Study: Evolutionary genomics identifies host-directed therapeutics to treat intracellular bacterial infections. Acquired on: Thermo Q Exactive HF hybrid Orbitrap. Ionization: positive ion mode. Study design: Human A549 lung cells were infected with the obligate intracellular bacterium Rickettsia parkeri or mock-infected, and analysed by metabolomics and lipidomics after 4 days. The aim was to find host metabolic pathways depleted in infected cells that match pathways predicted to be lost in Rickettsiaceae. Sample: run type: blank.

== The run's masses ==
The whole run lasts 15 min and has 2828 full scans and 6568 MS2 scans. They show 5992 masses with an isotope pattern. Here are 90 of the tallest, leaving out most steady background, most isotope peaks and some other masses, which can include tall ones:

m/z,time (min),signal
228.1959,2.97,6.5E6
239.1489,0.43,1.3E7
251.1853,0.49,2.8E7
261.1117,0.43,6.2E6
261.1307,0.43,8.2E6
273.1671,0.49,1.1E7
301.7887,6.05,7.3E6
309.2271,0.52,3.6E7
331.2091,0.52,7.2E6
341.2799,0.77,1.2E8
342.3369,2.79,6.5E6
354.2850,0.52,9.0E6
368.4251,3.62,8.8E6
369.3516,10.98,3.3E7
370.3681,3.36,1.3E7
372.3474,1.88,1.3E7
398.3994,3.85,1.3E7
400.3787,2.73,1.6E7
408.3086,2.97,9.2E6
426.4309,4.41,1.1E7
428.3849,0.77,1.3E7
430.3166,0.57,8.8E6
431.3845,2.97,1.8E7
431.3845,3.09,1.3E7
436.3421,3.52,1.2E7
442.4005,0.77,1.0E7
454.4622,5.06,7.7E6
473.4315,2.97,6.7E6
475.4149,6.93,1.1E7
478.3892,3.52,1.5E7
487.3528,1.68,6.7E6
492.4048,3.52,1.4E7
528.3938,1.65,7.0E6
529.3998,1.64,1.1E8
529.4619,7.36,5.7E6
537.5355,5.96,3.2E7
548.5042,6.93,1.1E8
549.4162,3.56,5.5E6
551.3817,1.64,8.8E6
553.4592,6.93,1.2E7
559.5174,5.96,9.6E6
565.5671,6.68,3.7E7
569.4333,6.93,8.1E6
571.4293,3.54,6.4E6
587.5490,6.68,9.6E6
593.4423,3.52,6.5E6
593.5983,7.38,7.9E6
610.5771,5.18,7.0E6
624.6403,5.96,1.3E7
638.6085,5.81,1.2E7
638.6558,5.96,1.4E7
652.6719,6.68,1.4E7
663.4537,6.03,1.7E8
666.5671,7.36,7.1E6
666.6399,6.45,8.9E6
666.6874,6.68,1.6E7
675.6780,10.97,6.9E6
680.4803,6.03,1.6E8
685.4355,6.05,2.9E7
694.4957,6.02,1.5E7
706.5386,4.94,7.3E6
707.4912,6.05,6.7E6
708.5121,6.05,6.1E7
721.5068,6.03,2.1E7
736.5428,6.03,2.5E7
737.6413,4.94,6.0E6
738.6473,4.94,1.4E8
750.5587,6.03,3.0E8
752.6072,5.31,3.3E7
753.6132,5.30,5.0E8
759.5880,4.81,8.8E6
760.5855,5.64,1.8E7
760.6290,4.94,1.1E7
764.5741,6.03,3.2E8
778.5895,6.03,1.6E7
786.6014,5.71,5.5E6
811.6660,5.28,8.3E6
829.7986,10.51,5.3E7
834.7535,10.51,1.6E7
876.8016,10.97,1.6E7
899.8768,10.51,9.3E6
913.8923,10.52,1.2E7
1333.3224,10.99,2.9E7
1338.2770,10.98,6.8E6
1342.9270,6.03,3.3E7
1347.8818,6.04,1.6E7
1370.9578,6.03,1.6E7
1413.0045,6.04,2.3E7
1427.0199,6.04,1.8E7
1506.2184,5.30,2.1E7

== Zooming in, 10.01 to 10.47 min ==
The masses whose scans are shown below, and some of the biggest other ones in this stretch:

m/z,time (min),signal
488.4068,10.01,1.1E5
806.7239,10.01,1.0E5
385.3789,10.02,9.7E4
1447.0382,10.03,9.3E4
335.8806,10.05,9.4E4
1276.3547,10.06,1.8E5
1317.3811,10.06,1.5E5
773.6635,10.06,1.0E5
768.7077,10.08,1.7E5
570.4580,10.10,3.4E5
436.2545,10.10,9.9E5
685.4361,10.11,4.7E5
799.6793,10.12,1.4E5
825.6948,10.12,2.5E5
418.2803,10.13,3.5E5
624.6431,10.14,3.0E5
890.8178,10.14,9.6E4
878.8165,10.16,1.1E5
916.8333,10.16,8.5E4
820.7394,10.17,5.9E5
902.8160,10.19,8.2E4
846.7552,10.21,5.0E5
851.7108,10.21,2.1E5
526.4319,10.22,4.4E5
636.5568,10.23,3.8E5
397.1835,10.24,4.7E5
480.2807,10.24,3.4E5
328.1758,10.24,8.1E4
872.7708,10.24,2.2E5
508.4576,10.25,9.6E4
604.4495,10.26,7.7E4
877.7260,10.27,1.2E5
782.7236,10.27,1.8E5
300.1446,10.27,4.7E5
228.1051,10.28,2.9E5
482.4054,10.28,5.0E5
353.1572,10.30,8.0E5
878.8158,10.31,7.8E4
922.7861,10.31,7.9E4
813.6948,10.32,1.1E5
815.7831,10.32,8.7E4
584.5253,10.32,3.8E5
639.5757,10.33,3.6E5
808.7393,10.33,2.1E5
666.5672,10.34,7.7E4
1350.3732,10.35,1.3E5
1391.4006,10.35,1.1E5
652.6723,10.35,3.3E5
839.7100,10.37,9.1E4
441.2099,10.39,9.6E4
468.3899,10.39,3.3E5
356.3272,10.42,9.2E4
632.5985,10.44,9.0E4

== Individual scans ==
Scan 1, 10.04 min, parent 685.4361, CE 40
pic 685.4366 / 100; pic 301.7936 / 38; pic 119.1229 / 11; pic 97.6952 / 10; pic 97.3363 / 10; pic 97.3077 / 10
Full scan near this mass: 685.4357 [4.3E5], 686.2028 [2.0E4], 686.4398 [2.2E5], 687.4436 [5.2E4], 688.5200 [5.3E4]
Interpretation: Composition C42H63NaO4P+; not identified further. Another ion of the same compound would help confirm this.

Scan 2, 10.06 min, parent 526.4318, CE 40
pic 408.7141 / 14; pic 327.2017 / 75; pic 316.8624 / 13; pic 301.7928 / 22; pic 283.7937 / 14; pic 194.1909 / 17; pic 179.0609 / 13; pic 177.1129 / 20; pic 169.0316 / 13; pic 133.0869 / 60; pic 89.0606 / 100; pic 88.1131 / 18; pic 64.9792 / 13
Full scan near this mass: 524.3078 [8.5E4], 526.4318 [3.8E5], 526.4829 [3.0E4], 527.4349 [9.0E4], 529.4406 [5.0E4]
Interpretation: C27H60NO8+; most likely C27H56O8 as [M+NH4]+. No structure assigned. Confidence 0.92. Likely class: Organooxygen compounds. This scan alone may not settle the call.
Structure candidates for C27H56O8 [M+NH4]+, most likely first:
0.17 CCCCCCCCCCCCCOCCOCCOCCOCCOCCOCCOCCO
0.09 CCCCCCCCCCCC(C)OCCOCCOCCOCCOCCOCCOCCO (in silico)
0.74 other
Peaks:
194.1909 = C13H24N+

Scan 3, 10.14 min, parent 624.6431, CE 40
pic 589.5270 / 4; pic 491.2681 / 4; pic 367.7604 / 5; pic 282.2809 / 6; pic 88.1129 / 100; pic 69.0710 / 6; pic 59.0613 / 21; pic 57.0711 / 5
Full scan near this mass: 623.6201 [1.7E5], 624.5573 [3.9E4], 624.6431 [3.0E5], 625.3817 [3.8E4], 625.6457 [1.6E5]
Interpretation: Fragments with one fitting formula: 88.1129 C5H14N+. Ranked ion formulas (unconfirmed): C44H82N+ 0.12. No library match.

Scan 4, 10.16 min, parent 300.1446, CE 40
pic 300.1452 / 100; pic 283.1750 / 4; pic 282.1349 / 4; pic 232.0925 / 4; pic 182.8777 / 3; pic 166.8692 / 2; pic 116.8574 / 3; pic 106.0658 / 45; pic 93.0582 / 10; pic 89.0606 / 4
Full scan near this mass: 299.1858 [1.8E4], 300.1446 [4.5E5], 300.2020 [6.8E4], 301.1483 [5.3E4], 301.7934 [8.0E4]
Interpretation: Ranked ion formulas (unconfirmed): C14H22NO6+ 0.89. The first would be C14H21NO6 as [M+H]+. Under C14H22NO6+: fragments: 282.1349 C14H20NO5+, 106.0658 C7H8N+, 89.0606 C4H9O2+. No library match.

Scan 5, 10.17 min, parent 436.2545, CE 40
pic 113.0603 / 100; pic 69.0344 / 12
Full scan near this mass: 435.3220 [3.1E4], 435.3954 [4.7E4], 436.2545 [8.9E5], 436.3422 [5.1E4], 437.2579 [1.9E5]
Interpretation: [M+NH4]+ of C20H34O9; best candidate, uncertain: C=C(C)C(=O)OCCOCCOCCOCCOCCOCCOC(=O)C(=C)C. Confidence 0.68.
Structure candidates for C20H34O9 [M+NH4]+, most likely first:
0.68 C=C(C)C(=O)OCCOCCOCCOCCOCCOCCOC(=O)C(=C)C
0.32 other
Peaks:
113.0603 = C6H9O2+
69.0344 = C4H5O+

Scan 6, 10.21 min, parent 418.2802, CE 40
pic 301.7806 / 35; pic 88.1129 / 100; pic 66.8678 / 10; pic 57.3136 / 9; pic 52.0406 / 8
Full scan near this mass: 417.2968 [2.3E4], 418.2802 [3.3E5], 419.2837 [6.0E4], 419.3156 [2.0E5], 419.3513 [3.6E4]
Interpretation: Tentative composition C21H40NO7+. Confidence 0.51.
Peaks:
88.1129 = C5H14N+

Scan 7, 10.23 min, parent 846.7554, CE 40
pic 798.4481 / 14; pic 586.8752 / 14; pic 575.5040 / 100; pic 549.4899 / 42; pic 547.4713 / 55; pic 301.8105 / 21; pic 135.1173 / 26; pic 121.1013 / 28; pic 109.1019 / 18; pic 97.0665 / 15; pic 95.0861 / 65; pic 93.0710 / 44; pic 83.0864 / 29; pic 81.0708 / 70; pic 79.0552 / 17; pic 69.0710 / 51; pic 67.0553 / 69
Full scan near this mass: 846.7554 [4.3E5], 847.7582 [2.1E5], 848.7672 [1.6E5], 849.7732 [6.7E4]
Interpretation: Composition C53H100NO6+; not identified further. Confidence 0.99.
Peaks:
549.4899 = C35H65O4+
135.1173 = C10H15+
121.1013 = C9H13+
109.1019 = C8H13+
95.0861 = C7H11+
93.0710 = C7H9+
83.0864 = C6H11+
81.0708 = C6H9+
79.0552 = C6H7+
69.0710 = C5H9+
67.0553 = C5H7+

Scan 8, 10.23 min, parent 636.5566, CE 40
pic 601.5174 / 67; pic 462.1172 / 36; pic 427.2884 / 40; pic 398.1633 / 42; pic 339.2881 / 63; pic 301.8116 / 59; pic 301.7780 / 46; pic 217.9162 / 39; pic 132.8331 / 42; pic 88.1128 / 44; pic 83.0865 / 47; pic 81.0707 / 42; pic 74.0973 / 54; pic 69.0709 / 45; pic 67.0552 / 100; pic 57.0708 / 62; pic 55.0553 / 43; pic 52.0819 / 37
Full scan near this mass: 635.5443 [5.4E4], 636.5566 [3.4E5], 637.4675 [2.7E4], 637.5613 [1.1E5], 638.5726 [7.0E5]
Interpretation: Tentative composition C39H74NO5+.

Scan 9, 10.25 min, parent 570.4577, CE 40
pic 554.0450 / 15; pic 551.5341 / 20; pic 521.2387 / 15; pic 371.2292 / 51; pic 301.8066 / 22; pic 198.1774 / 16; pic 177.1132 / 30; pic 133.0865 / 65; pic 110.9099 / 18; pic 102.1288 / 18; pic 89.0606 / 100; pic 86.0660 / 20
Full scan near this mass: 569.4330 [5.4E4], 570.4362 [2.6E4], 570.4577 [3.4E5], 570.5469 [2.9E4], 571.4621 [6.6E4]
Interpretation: C29H64NO9+; most likely C29H60O9 as [M+NH4]+. No structure assigned. Confidence 0.89.
Structure candidates for C29H60O9 [M+NH4]+, most likely first:
0.26 CCCCCCCCCCCC(C)OCCOCCOCCOCCOCCOCCOCCOCCO
0.14 CCCCCCCCCCCCCOCCOCCOCCOCCOCCOCCOCCOCCO
0.04 CCCCCCCCCCC(CC)OCCOCCOCCOCCOCCOCCOCCOCCO (in silico)
0.03 CCCCCCC(CCCCCC)OCCOCCOCCOCCOCCOCCOCCOCCO (in silico)
0.53 other
Peaks:
371.2292 = C16H35O9+
177.1132 = C8H17O4+
133.0865 = C6H13O3+
89.0606 = C4H9O2+

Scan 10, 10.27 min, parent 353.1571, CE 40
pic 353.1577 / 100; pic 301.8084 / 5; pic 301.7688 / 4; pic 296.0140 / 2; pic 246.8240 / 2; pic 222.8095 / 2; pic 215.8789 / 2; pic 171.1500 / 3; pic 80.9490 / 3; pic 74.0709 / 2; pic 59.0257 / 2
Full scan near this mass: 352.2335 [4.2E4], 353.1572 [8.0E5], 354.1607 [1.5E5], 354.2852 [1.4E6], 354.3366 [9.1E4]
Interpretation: Composition C16H26NaO7+; not identified further. Another ion of the same compound would help confirm this.

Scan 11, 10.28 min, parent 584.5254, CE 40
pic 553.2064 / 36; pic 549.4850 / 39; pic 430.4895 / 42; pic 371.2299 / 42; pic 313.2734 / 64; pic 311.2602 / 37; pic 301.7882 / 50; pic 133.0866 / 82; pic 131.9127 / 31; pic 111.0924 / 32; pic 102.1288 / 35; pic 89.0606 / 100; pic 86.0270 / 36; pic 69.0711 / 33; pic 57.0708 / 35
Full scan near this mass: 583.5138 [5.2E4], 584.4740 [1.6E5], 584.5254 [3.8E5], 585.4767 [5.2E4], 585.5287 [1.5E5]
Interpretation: Tentative composition C35H70NO5+.

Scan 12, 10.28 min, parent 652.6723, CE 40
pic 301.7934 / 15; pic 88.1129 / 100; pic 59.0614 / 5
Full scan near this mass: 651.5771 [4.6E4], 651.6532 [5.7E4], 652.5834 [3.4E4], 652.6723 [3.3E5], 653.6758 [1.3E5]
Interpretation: Fragments with one fitting formula: 88.1129 C5H14N+. Ranked ion formulas (unconfirmed): C41H86N3O2+ 0.30. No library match.

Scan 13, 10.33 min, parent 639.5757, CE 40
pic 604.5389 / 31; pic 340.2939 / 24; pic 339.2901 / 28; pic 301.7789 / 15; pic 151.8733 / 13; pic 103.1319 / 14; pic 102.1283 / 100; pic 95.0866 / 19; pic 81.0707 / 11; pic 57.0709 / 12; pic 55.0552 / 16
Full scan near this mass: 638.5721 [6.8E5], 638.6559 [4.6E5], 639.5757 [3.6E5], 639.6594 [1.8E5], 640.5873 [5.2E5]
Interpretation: Composition C39H76NO5+; not identified further. Confidence 0.98. Likely class: Glycerolipids. What was isolated is the M+1 isotope of that ion.

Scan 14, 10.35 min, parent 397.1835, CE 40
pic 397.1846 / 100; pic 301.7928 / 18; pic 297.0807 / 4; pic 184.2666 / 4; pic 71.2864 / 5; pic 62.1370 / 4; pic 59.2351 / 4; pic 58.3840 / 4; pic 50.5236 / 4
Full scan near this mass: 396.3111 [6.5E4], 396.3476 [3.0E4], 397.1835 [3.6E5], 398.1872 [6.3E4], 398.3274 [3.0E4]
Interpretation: Composition C18H30NaO8+; not identified further. Another ion of the same compound would help confirm this.

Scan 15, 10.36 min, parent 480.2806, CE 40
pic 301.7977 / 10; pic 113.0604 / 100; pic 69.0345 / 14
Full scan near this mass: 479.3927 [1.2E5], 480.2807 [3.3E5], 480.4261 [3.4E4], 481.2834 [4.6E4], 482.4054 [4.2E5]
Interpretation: [M+NH4]+ of C22H38O10; best candidate, uncertain: C=C(C)C(=O)OCCOCCOCCOCCOCCOCCOCCOC(=O)C(=C)C. Confidence 0.54. Likely class: Carboxylic acids and derivatives.
Structure candidates for C22H38O10 [M+NH4]+, most likely first:
0.54 C=C(C)C(=O)OCCOCCOCCOCCOCCOCCOCCOC(=O)C(=C)C
0.46 other
Peaks:
113.0604 = C6H9O2+
69.0345 = C4H5O+

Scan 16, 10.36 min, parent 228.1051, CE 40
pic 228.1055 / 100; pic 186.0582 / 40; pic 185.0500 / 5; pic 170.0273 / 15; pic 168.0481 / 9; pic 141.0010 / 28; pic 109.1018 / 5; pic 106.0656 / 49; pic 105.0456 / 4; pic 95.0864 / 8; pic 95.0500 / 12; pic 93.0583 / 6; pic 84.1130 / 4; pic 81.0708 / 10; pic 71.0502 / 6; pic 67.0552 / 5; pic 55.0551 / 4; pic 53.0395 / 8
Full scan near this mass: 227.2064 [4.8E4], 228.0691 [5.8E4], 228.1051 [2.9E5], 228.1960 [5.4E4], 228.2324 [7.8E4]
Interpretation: Likely metal adduct ion. Confidence 0.63.

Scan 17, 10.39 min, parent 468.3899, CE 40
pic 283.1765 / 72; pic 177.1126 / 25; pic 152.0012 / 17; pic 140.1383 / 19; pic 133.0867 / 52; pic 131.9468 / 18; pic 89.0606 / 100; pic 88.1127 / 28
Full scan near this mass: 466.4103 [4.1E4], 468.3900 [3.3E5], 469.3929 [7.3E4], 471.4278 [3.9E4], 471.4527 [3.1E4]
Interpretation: Tentative composition C24H54NO7+. Confidence 0.77.
Peaks:
283.1765 = C12H27O7+

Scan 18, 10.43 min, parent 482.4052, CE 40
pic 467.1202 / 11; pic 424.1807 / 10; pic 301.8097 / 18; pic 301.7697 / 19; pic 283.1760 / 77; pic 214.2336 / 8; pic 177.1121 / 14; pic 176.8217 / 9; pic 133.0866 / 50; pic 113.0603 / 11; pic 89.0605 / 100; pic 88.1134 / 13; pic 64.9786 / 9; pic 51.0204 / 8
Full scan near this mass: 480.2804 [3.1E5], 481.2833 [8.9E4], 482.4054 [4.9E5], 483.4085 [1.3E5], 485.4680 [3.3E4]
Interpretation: C25H56NO7+; most likely C25H52O7 as [M+NH4]+. No structure assigned. Confidence 0.90.
Structure candidates for C25H52O7 [M+NH4]+, most likely first:
0.28 CCCCCCCCCCCCCOCCOCCOCCOCCOCCOCCO
0.06 CCCCCCCCCCCC(C)OCCOCCOCCOCCOCCOCCO (in silico)
0.66 other
Peaks:
113.0603 = C6H9O2+

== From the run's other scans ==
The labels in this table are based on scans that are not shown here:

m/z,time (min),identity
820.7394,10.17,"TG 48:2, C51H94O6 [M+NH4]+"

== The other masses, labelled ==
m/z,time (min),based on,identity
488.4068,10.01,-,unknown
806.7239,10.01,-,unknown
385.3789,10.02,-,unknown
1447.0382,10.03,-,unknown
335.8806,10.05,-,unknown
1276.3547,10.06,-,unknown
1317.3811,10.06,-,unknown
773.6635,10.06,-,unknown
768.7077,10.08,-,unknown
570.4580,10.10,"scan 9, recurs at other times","probably C29H60O9 [M+NH4]+ (perhaps background, or a peak's tail)"
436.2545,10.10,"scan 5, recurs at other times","tentatively C=C(C)C(=O)OCCOCCOCCOCCOCCOCCOC(=O)C(=C)C, C20H34O9 [M+NH4]+, usually a lab contaminant (perhaps background, or a peak's tail)"
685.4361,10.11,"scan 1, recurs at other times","probably C42H63NaO4P+ (perhaps background, or a peak's tail)"
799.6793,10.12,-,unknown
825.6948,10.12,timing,probably [M+Na]+ of the molecule that gives 820.7394 (TG 48:2)
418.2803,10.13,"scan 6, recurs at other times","tentatively C21H40NO7+ (perhaps background, or a peak's tail)"
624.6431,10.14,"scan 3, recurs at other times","unknown (perhaps background, or a peak's tail)"
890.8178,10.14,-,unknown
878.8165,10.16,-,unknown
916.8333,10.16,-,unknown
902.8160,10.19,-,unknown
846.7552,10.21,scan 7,C53H100NO6+
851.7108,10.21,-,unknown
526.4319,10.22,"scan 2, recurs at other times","probably C27H56O8 [M+NH4]+ (perhaps background, or a peak's tail)"
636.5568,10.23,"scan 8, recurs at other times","tentatively C39H74NO5+ (perhaps background, or a peak's tail)"
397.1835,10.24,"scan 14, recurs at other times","probably C18H30NaO8+ (perhaps background, or a peak's tail)"
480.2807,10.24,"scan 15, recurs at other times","tentatively C=C(C)C(=O)OCCOCCOCCOCCOCCOCCOCCOC(=O)C(=C)C, C22H38O10 [M+NH4]+, usually a lab contaminant (perhaps background, or a peak's tail)"
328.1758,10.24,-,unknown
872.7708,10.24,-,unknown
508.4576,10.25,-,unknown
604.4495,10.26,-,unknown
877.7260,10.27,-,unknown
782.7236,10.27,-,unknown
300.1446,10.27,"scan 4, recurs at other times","unknown (perhaps background, or a peak's tail)"
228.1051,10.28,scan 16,probably a metal adduct ion
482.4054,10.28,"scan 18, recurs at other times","probably C25H52O7 [M+NH4]+ (perhaps background, or a peak's tail)"
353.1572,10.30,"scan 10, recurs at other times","probably C16H26NaO7+ (perhaps background, or a peak's tail)"
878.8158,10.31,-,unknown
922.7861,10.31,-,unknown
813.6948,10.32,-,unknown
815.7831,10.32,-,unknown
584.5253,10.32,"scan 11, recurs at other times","tentatively C35H70NO5+ (perhaps background, or a peak's tail)"
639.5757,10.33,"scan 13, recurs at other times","perhaps an isotope peak of C39H76NO5+ (perhaps background, or a peak's tail)"
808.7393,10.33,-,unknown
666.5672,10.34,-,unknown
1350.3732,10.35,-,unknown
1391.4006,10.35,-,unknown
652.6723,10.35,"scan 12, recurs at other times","unknown (perhaps background, or a peak's tail)"
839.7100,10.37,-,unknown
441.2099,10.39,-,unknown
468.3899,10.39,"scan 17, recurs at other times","tentatively C24H54NO7+ (perhaps background, or a peak's tail)"
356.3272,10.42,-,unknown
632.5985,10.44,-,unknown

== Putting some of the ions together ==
- At 10.17 min, 2 masses probably come from one molecule, TG 48:2 (C51H94O6): 820.7394 [M+NH4]+ and 825.6948 [M+Na]+.